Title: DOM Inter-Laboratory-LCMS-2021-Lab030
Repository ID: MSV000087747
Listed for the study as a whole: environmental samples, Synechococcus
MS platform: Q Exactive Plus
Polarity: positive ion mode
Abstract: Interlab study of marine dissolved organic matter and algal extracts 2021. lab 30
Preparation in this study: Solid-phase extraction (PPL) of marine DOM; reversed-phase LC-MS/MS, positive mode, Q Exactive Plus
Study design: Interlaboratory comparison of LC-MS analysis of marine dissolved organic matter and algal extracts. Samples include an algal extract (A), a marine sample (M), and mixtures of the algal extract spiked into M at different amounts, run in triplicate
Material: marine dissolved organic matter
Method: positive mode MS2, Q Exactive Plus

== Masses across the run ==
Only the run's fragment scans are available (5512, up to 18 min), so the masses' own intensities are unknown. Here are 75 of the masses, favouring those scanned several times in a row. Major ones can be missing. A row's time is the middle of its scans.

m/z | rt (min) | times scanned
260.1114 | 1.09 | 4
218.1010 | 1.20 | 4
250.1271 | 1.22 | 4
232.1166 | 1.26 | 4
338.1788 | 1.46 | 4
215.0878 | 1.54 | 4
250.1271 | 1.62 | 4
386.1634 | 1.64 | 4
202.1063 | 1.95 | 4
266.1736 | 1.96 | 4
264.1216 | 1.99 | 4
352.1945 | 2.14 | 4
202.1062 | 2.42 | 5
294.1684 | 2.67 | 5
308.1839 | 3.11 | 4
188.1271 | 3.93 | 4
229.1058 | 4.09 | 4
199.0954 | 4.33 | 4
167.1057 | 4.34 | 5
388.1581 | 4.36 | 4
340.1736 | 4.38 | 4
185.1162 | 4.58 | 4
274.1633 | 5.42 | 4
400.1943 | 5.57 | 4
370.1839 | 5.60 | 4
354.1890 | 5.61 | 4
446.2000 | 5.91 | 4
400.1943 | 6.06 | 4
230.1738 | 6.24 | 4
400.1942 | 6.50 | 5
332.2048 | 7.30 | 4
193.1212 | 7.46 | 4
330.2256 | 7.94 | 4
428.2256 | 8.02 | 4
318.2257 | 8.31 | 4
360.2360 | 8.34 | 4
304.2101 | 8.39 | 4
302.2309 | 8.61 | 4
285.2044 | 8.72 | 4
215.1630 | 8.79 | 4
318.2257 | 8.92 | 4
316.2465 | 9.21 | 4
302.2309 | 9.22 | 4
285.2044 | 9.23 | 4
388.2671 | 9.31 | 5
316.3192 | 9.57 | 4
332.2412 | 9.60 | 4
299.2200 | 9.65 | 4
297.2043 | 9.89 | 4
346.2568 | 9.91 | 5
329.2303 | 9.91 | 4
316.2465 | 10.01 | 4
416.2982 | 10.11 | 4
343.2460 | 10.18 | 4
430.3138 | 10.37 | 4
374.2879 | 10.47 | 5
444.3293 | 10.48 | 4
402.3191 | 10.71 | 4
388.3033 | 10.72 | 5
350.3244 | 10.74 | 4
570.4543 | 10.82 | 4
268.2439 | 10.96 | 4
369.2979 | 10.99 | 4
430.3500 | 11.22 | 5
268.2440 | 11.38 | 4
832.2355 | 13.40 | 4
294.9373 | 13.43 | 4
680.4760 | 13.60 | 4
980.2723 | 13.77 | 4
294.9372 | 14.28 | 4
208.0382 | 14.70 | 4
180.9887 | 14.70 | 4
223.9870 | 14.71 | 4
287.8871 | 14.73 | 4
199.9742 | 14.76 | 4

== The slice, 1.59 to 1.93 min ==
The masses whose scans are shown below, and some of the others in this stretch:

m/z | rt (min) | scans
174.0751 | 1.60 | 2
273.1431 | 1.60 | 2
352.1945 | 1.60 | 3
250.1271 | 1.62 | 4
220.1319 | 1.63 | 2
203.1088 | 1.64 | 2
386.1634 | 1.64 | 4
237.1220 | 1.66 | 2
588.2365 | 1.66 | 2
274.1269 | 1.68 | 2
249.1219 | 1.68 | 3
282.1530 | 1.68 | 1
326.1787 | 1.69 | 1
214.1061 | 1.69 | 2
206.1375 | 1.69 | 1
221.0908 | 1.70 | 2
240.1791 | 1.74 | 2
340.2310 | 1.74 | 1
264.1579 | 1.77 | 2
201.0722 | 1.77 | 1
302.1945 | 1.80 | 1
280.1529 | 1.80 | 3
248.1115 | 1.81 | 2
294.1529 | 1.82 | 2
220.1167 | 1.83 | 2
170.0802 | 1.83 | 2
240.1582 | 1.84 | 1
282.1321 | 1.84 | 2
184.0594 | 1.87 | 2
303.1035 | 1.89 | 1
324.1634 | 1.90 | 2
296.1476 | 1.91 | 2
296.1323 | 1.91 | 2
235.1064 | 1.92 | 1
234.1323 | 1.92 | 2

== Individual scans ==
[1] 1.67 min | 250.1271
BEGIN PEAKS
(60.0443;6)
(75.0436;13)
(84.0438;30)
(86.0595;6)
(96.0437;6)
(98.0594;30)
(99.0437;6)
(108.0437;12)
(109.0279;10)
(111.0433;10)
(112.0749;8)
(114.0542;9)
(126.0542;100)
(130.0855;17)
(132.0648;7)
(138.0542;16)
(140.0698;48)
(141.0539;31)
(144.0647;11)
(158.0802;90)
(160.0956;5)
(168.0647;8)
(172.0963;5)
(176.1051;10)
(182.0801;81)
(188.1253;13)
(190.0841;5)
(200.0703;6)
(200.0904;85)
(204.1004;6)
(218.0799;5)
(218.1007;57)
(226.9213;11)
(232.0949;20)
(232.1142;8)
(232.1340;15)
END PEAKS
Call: Likely formula C10H19NO6 ([M+H]+, ion C10H20NO6+). Class: Organooxygen compounds.
Annotated peaks: 60.0443 C2H6NO+ | 75.0436 C3H7O2+ | 84.0438 C4H6NO+ | 86.0595 C4H8NO+ | 96.0437 C5H6NO+ | 98.0594 C5H8NO+ | 99.0437 C5H7O2+ | 108.0437 C6H6NO+ | 109.0279 C6H5O2+ | 111.0433 C6H7O2+ | 112.0749 C6H10NO+ | 114.0542 C5H8NO2+ | 126.0542 C6H8NO2+ | 130.0855 C6H12NO2+ | 132.0648 C5H10NO3+ | 138.0542 C7H8NO2+ | 140.0698 C7H10NO2+ | 141.0539 C7H9O3+ | 144.0647 C6H10NO3+ | 158.0802 C7H12NO3+ (C3H8O3 lost) | 160.0956 C7H14NO3+ (C3H6O3 lost) | 168.0647 C8H10NO3+ | 172.0963 C8H14NO3+ (C2H6O3 lost) | 182.0801 C9H12NO3+ | 200.0904 C9H14NO4+ | 218.1007 C9H16NO5+ (CH4O lost)

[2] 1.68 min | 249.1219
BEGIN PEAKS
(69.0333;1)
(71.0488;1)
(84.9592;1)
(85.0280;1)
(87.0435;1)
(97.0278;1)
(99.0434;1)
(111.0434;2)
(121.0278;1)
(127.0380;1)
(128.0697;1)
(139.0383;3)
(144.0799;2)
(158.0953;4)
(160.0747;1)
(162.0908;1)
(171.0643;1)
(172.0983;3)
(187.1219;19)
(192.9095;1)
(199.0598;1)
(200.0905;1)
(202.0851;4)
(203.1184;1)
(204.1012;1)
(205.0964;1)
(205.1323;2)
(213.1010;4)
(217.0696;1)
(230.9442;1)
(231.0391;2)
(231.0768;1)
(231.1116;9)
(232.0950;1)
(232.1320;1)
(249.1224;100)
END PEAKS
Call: The ion is C13H17N2O3+.
Annotated peaks: 69.0333 C4H5O+ | 87.0435 C4H7O2+ | 97.0278 C5H5O2+ | 99.0434 C5H7O2+ | 111.0434 C6H7O2+ | 127.0380 C6H7O3+ | 128.0697 C6H10NO2+ | 139.0383 C7H7O3+ | 144.0799 C10H10N+ | 158.0953 C11H12N+ (C2H5NO3 lost) | 162.0908 C10H12NO+ (C3H5NO2 lost) | 172.0983 C11H12N2+• | 187.1219 C12H15N2+ (CH2O3 lost) | 202.0851 C12H12NO2+ (CH5NO lost) | 205.1323 C12H17N2O+ (CO2 lost) | 213.1010 C13H13N2O+ (2 H2O lost) | 231.1116 C13H15N2O2+ (H2O lost) | 232.0950 C13H14NO3+ (NH3 lost) | 249.1224 C13H17N2O3+ precursor

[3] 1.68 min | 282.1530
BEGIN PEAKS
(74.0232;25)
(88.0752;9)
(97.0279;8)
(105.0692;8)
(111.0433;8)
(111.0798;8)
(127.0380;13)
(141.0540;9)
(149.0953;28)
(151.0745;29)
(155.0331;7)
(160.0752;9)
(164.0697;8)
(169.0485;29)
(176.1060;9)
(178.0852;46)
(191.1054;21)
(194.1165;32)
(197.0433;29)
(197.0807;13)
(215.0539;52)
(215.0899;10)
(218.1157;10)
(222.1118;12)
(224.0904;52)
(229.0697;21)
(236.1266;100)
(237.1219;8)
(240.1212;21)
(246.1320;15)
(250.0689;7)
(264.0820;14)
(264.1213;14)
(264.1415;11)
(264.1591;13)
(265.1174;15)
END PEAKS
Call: Best ion formula, uncertain: C11H24NO7+. The call may need more than this one scan.

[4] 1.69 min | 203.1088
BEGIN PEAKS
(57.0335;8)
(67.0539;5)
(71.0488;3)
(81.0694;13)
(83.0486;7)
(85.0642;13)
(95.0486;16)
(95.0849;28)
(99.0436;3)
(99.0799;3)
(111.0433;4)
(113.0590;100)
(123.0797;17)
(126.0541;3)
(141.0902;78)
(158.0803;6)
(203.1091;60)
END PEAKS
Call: Likely formula C10H19O2S ([M]+, ion C10H19O2S+).
Annotated peaks: 57.0335 C3H5O+ | 67.0539 C5H7+ | 81.0694 C6H9+ | 83.0486 C5H7O+ | 85.0642 C5H9O+ | 95.0486 C6H7O+ | 95.0849 C7H11+ | 113.0590 C6H9O2+ (C4H10S lost) | 123.0797 C8H11O+ | 141.0902 C8H13O2+ (C2H6S lost) | 203.1091 C10H19O2S+ precursor

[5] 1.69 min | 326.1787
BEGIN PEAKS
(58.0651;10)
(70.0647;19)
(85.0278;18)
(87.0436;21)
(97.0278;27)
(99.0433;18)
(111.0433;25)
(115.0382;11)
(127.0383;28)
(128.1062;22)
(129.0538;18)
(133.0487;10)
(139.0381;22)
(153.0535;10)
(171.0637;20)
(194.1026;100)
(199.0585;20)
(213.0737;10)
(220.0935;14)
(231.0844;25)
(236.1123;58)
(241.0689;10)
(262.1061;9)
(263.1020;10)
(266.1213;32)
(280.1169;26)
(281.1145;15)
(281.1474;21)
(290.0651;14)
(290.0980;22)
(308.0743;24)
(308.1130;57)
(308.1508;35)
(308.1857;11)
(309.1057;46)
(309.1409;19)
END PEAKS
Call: Small ions: 153.0535 C8H9O3+, 139.0381 C7H7O3+, 133.0487 C5H9O4+, 129.0538 C6H9O3+, 128.1062 C7H14NO+, 127.0383 C6H7O3+, 115.0382 C5H7O3+, 111.0433 C6H7O2+, 99.0433 C5H7O2+, 97.0278 C5H5O2+, 87.0436 C4H7O2+, 85.0278 C4H5O2+, 70.0647 C4H8N+, 58.0651 C3H8N+. Often a marker: 70.0647 (proline immonium); isomers are possible.

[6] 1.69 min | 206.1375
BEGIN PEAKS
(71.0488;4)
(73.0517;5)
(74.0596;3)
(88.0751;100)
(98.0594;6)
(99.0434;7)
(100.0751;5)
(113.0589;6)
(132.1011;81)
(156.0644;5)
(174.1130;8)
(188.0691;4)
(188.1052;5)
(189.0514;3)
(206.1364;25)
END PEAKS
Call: The ion is C9H20NO4+.
Annotated peaks: 88.0751 C4H10NO+ | 98.0594 C5H8NO+ | 99.0434 C5H7O2+ | 100.0751 C5H10NO+ | 113.0589 C6H9O2+ | 132.1011 C6H14NO2+ (C3H6O2 lost) | 206.1364 C9H20NO4+ precursor

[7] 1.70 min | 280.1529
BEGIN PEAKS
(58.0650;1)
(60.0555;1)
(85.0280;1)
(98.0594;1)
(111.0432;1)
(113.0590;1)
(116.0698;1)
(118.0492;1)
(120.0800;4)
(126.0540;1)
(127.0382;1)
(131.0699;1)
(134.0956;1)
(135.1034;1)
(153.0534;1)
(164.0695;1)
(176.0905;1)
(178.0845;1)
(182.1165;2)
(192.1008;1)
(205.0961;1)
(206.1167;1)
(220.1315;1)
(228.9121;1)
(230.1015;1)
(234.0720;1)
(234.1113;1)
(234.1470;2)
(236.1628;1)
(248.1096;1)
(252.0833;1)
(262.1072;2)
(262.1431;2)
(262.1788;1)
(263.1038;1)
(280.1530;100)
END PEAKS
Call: The ion is C15H22NO4+.
Annotated peaks: 58.0650 C3H8N+ | 85.0280 C4H5O2+ | 98.0594 C5H8NO+ | 111.0432 C6H7O2+ | 113.0590 C6H9O2+ | 116.0698 C5H10NO2+ | 118.0492 C4H8NO3+ | 120.0800 C8H10N+ | 126.0540 C6H8NO2+ | 127.0382 C6H7O3+ | 131.0699 C6H11O3+ | 134.0956 C9H12N+ | 135.1034 C9H13N+• | 153.0534 C8H9O3+ | 164.0695 C9H10NO2+ | 176.0905 C7H14NO4+ | 178.0845 C10H12NO2+ | 182.1165 C10H16NO2+ (C5H6O2 lost) | 192.1008 C11H14NO2+ (C4H8O2 lost) | 206.1167 C12H16NO2+ (C3H6O2 lost) | 220.1315 C13H18NO2+ (C2H4O2 lost) | 234.1113 C13H16NO3+ (C2H6O lost) | 234.1470 C14H20NO2+ (CH2O2 lost) | 236.1628 C14H22NO2+ (CO2 lost) | 262.1431 C15H20NO3+ (H2O lost) | 280.1530 C15H22NO4+ precursor

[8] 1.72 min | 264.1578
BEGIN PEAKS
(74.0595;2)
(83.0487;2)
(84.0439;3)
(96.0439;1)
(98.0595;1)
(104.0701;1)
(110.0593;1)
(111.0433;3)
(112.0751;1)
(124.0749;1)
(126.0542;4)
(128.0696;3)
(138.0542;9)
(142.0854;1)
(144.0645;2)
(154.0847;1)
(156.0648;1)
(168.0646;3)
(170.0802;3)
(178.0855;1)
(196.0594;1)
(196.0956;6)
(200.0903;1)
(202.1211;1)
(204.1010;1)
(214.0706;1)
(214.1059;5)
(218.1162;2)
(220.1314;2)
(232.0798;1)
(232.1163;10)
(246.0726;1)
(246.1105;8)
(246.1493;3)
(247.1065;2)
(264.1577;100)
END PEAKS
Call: Best ion formula, uncertain: C15H22NO3+. A better scan would help confirm this.
Annotated peaks: 74.0595 C3H8NO+ | 83.0487 C5H7O+ | 84.0439 C4H6NO+ | 96.0439 C5H6NO+ | 98.0595 C5H8NO+ | 104.0701 C4H10NO2+ | 110.0593 C6H8NO+ | 111.0433 C6H7O2+ | 112.0751 C6H10NO+ | 124.0749 C7H10NO+ | 126.0542 C6H8NO2+ | 128.0696 C6H10NO2+ | 138.0542 C7H8NO2+ | 142.0854 C7H12NO2+ | 144.0645 C6H10NO3+ | 154.0847 C8H12NO2+ | 156.0648 C7H10NO3+ | 168.0646 C8H10NO3+ (C7H12 lost) | 170.0802 C8H12NO3+ (C7H10 lost) | 178.0855 C10H12NO2+ (C5H10O lost) | 196.0956 C10H14NO3+ (C5H8 lost) | 202.1211 C13H16NO+ (C2H6O2 lost) | 204.1010 C12H14NO2+ (C3H8O lost) | 218.1162 C13H16NO2+ (C2H6O lost) | 220.1314 C13H18NO2+ (C2H4O lost) | 264.1577 C15H22NO3+ precursor

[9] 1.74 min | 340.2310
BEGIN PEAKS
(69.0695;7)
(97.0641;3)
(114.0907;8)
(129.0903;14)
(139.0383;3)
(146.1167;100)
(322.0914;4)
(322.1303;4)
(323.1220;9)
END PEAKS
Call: Small ions: 146.1167 C7H16NO2+, 129.0903 C7H13O2+, 114.0907 C6H12NO+, 69.0695 C5H9+. Candidate ion formulas, none certain: C15H34NO7+ 0.43.

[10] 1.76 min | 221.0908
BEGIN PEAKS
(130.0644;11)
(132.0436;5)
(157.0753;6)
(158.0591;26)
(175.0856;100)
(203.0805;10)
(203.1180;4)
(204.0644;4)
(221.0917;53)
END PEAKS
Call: Tentatively Oxindolylalanine, NC(CC1C(=O)Nc2ccccc21)C(=O)O (C11H12N2O3, [M+H]+).
Candidates for C11H12N2O3 [M+H]+, with the chance of each: Oxindolylalanine, NC(CC1C(=O)Nc2ccccc21)C(=O)O, p=0.63 | O=C(O)C1CC2c3ccccc3NOC2N1, p=0.04 | 2-(3-amino-2-oxo-3,4-dihydro-1H-quinolin-4-yl)acetic acid, NC1C(=O)Nc2ccccc2C1CC(=O)O, p=0.04 | O=C(O)C1CC2(O)c3ccccc3NC2N1, p=0.03 | something else, p=0.26
Annotated peaks: 130.0644 C9H8N+ (C2H5NO3 lost) | 132.0436 C8H6NO+ (C3H7NO2 lost) | 157.0753 C10H9N2+ (CH2O2 + H2O lost) | 158.0591 C10H8NO+ (CH5NO2 lost) | 175.0856 C10H11N2O+ (CH2O2 lost) | 203.0805 C11H11N2O2+ (H2O lost) | 204.0644 C11H10NO3+ (NH3 lost) | 221.0917 C11H13N2O3+ precursor

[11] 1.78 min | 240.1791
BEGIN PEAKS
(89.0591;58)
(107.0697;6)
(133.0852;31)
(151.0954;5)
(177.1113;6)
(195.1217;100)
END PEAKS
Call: [M+NH4]+ of C10H22O5, probably 3,6,9,12-Tetraoxatetradecan-1-ol, CCOCCOCCOCCOCCO. Class: Organooxygen compounds.
Candidates for C10H22O5 [M+NH4]+, with the chance of each: 3,6,9,12-Tetraoxatetradecan-1-ol, CCOCCOCCOCCOCCO, p=0.73 | something else, p=0.27
Annotated peaks: 89.0591 C4H9O2+ | 107.0697 C4H11O3+ (*OCCOCCO) | 151.0954 C6H15O4+ (*OCCOCCOCCO) | 177.1113 C8H17O4+ | 195.1217 C8H19O5+ (C2H7N lost)

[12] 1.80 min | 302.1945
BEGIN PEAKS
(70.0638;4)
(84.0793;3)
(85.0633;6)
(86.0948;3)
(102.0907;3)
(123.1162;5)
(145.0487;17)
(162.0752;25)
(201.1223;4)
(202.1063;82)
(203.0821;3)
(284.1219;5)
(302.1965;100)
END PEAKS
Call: Small ions: 162.0752 C6H12NO4+, 145.0487 C6H9O4+, 123.1162 C9H15+. Candidate ion formulas, none certain: C15H28NO5+ 0.45.

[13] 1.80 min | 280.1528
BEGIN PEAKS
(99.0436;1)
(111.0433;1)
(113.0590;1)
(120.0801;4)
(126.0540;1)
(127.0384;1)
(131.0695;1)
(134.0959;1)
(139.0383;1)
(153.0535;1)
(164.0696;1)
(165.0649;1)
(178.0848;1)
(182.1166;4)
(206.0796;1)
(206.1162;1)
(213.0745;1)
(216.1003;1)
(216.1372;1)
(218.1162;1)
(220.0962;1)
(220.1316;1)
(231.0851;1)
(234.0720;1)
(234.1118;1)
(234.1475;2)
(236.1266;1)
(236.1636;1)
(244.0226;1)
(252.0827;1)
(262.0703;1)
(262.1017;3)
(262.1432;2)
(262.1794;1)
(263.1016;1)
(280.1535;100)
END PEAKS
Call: The ion is C15H22NO4+.
Annotated peaks: 99.0436 C5H7O2+ | 111.0433 C6H7O2+ | 113.0590 C6H9O2+ | 120.0801 C8H10N+ | 126.0540 C6H8NO2+ | 127.0384 C6H7O3+ | 131.0695 C6H11O3+ | 134.0959 C9H12N+ | 139.0383 C7H7O3+ | 153.0535 C8H9O3+ | 164.0696 C9H10NO2+ | 178.0848 C10H12NO2+ | 182.1166 C10H16NO2+ (C5H6O2 lost) | 206.0796 C11H12NO3+ (C4H10O lost) | 206.1162 C12H16NO2+ (C3H6O2 lost) | 216.1003 C13H14NO2+ | 216.1372 C14H18NO+ (CH2O2 + H2O lost) | 218.1162 C13H16NO2+ (C2H6O2 lost) | 220.0962 C12H14NO3+ (C3H8O lost) | 220.1316 C13H18NO2+ (C2H4O2 lost) | 234.1118 C13H16NO3+ (C2H6O lost) | 234.1475 C14H20NO2+ (CH2O2 lost) | 236.1266 C13H18NO3+ (C2H4O lost) | 236.1636 C14H22NO2+ (CO2 lost) | 262.1432 C15H20NO3+ (H2O lost) | 280.1535 C15H22NO4+ precursor

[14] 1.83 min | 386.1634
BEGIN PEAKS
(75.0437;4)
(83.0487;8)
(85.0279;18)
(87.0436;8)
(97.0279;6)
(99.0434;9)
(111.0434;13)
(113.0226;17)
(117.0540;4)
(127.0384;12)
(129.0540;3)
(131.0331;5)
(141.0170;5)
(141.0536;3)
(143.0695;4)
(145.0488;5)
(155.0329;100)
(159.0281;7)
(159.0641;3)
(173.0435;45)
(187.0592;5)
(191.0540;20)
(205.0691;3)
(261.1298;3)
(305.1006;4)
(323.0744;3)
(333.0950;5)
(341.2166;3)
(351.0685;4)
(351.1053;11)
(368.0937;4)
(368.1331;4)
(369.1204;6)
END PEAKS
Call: Likely formula C14H24O11 ([M+NH4]+, ion C14H28NO11+). Class: Organooxygen compounds.
Annotated peaks: 75.0437 C3H7O2+ | 83.0487 C5H7O+ | 85.0279 C4H5O2+ | 87.0436 C4H7O2+ | 97.0279 C5H5O2+ | 99.0434 C5H7O2+ | 111.0434 C6H7O2+ | 113.0226 C5H5O3+ | 127.0384 C6H7O3+ | 131.0331 C5H7O4+ | 141.0170 C6H5O4+ | 145.0488 C6H9O4+ | 155.0329 C7H7O4+ | 159.0281 C6H7O5+ | 173.0435 C7H9O5+ | 187.0592 C8H11O5+ | 191.0540 C7H11O6+

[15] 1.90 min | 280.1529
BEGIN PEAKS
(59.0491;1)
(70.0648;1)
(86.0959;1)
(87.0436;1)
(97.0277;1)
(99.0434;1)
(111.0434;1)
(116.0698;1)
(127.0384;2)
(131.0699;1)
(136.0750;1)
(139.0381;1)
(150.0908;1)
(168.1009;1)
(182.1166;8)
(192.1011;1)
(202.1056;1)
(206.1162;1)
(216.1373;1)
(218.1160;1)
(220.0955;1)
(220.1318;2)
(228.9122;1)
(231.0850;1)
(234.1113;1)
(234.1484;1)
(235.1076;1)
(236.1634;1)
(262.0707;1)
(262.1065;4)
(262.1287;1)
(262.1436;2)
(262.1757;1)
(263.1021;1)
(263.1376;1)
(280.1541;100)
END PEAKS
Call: The ion is C15H22NO4+.
Annotated peaks: 59.0491 C3H7O+ | 70.0648 C4H8N+ | 86.0959 C5H12N+ | 87.0436 C4H7O2+ | 97.0277 C5H5O2+ | 99.0434 C5H7O2+ | 111.0434 C6H7O2+ | 116.0698 C5H10NO2+ | 127.0384 C6H7O3+ | 131.0699 C6H11O3+ | 136.0750 C8H10NO+ | 139.0381 C7H7O3+ | 150.0908 C9H12NO+ | 168.1009 C9H14NO2+ | 182.1166 C10H16NO2+ (C5H6O2 lost) | 192.1011 C11H14NO2+ (C4H8O2 lost) | 202.1056 C9H16NO4+ (C6H6 lost) | 206.1162 C12H16NO2+ (C3H6O2 lost) | 216.1373 C14H18NO+ (CH2O2 + H2O lost) | 218.1160 C13H16NO2+ (C2H6O2 lost) | 220.0955 C12H14NO3+ (C3H8O lost) | 220.1318 C13H18NO2+ (C2H4O2 lost) | 234.1113 C13H16NO3+ (C2H6O lost) | 234.1484 C14H20NO2+ (CH2O2 lost) | 236.1634 C14H22NO2+ (CO2 lost) | 280.1541 C15H22NO4+ precursor

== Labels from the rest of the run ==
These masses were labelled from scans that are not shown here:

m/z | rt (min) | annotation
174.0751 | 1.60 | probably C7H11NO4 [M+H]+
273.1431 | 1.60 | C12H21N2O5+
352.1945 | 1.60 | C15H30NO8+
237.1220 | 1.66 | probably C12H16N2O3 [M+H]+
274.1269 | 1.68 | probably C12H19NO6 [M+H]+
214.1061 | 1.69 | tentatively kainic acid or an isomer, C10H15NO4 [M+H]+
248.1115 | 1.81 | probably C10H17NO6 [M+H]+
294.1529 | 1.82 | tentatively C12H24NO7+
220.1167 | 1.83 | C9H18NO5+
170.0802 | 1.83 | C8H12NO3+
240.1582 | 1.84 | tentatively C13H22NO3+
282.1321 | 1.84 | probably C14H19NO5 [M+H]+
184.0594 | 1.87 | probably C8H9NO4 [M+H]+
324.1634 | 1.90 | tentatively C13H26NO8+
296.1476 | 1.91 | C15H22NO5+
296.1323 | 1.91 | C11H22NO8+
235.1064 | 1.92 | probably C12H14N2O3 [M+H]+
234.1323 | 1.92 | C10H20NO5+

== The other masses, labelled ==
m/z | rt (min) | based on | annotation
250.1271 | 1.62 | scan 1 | probably C10H19NO6 [M+H]+
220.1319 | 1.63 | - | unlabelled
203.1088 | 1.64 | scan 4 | probably C10H19O2S [M]+
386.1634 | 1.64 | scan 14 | probably C14H24O11 [M+NH4]+
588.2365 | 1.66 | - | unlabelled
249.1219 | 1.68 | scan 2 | C13H17N2O3+
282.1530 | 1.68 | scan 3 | tentatively C11H24NO7+
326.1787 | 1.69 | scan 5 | unlabelled
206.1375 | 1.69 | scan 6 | C9H20NO4+
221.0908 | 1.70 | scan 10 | tentatively Oxindolylalanine, C11H12N2O3 [M+H]+
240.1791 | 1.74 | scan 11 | likely 3,6,9,12-Tetraoxatetradecan-1-ol, C10H22O5 [M+NH4]+, usually a lab contaminant
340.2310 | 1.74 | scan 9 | unlabelled
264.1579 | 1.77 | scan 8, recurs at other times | tentatively C15H22NO3+ (perhaps background, or a peak's tail)
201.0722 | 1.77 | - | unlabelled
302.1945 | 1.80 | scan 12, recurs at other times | unlabelled (perhaps background, or a peak's tail)
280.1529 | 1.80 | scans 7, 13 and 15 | C15H22NO4+
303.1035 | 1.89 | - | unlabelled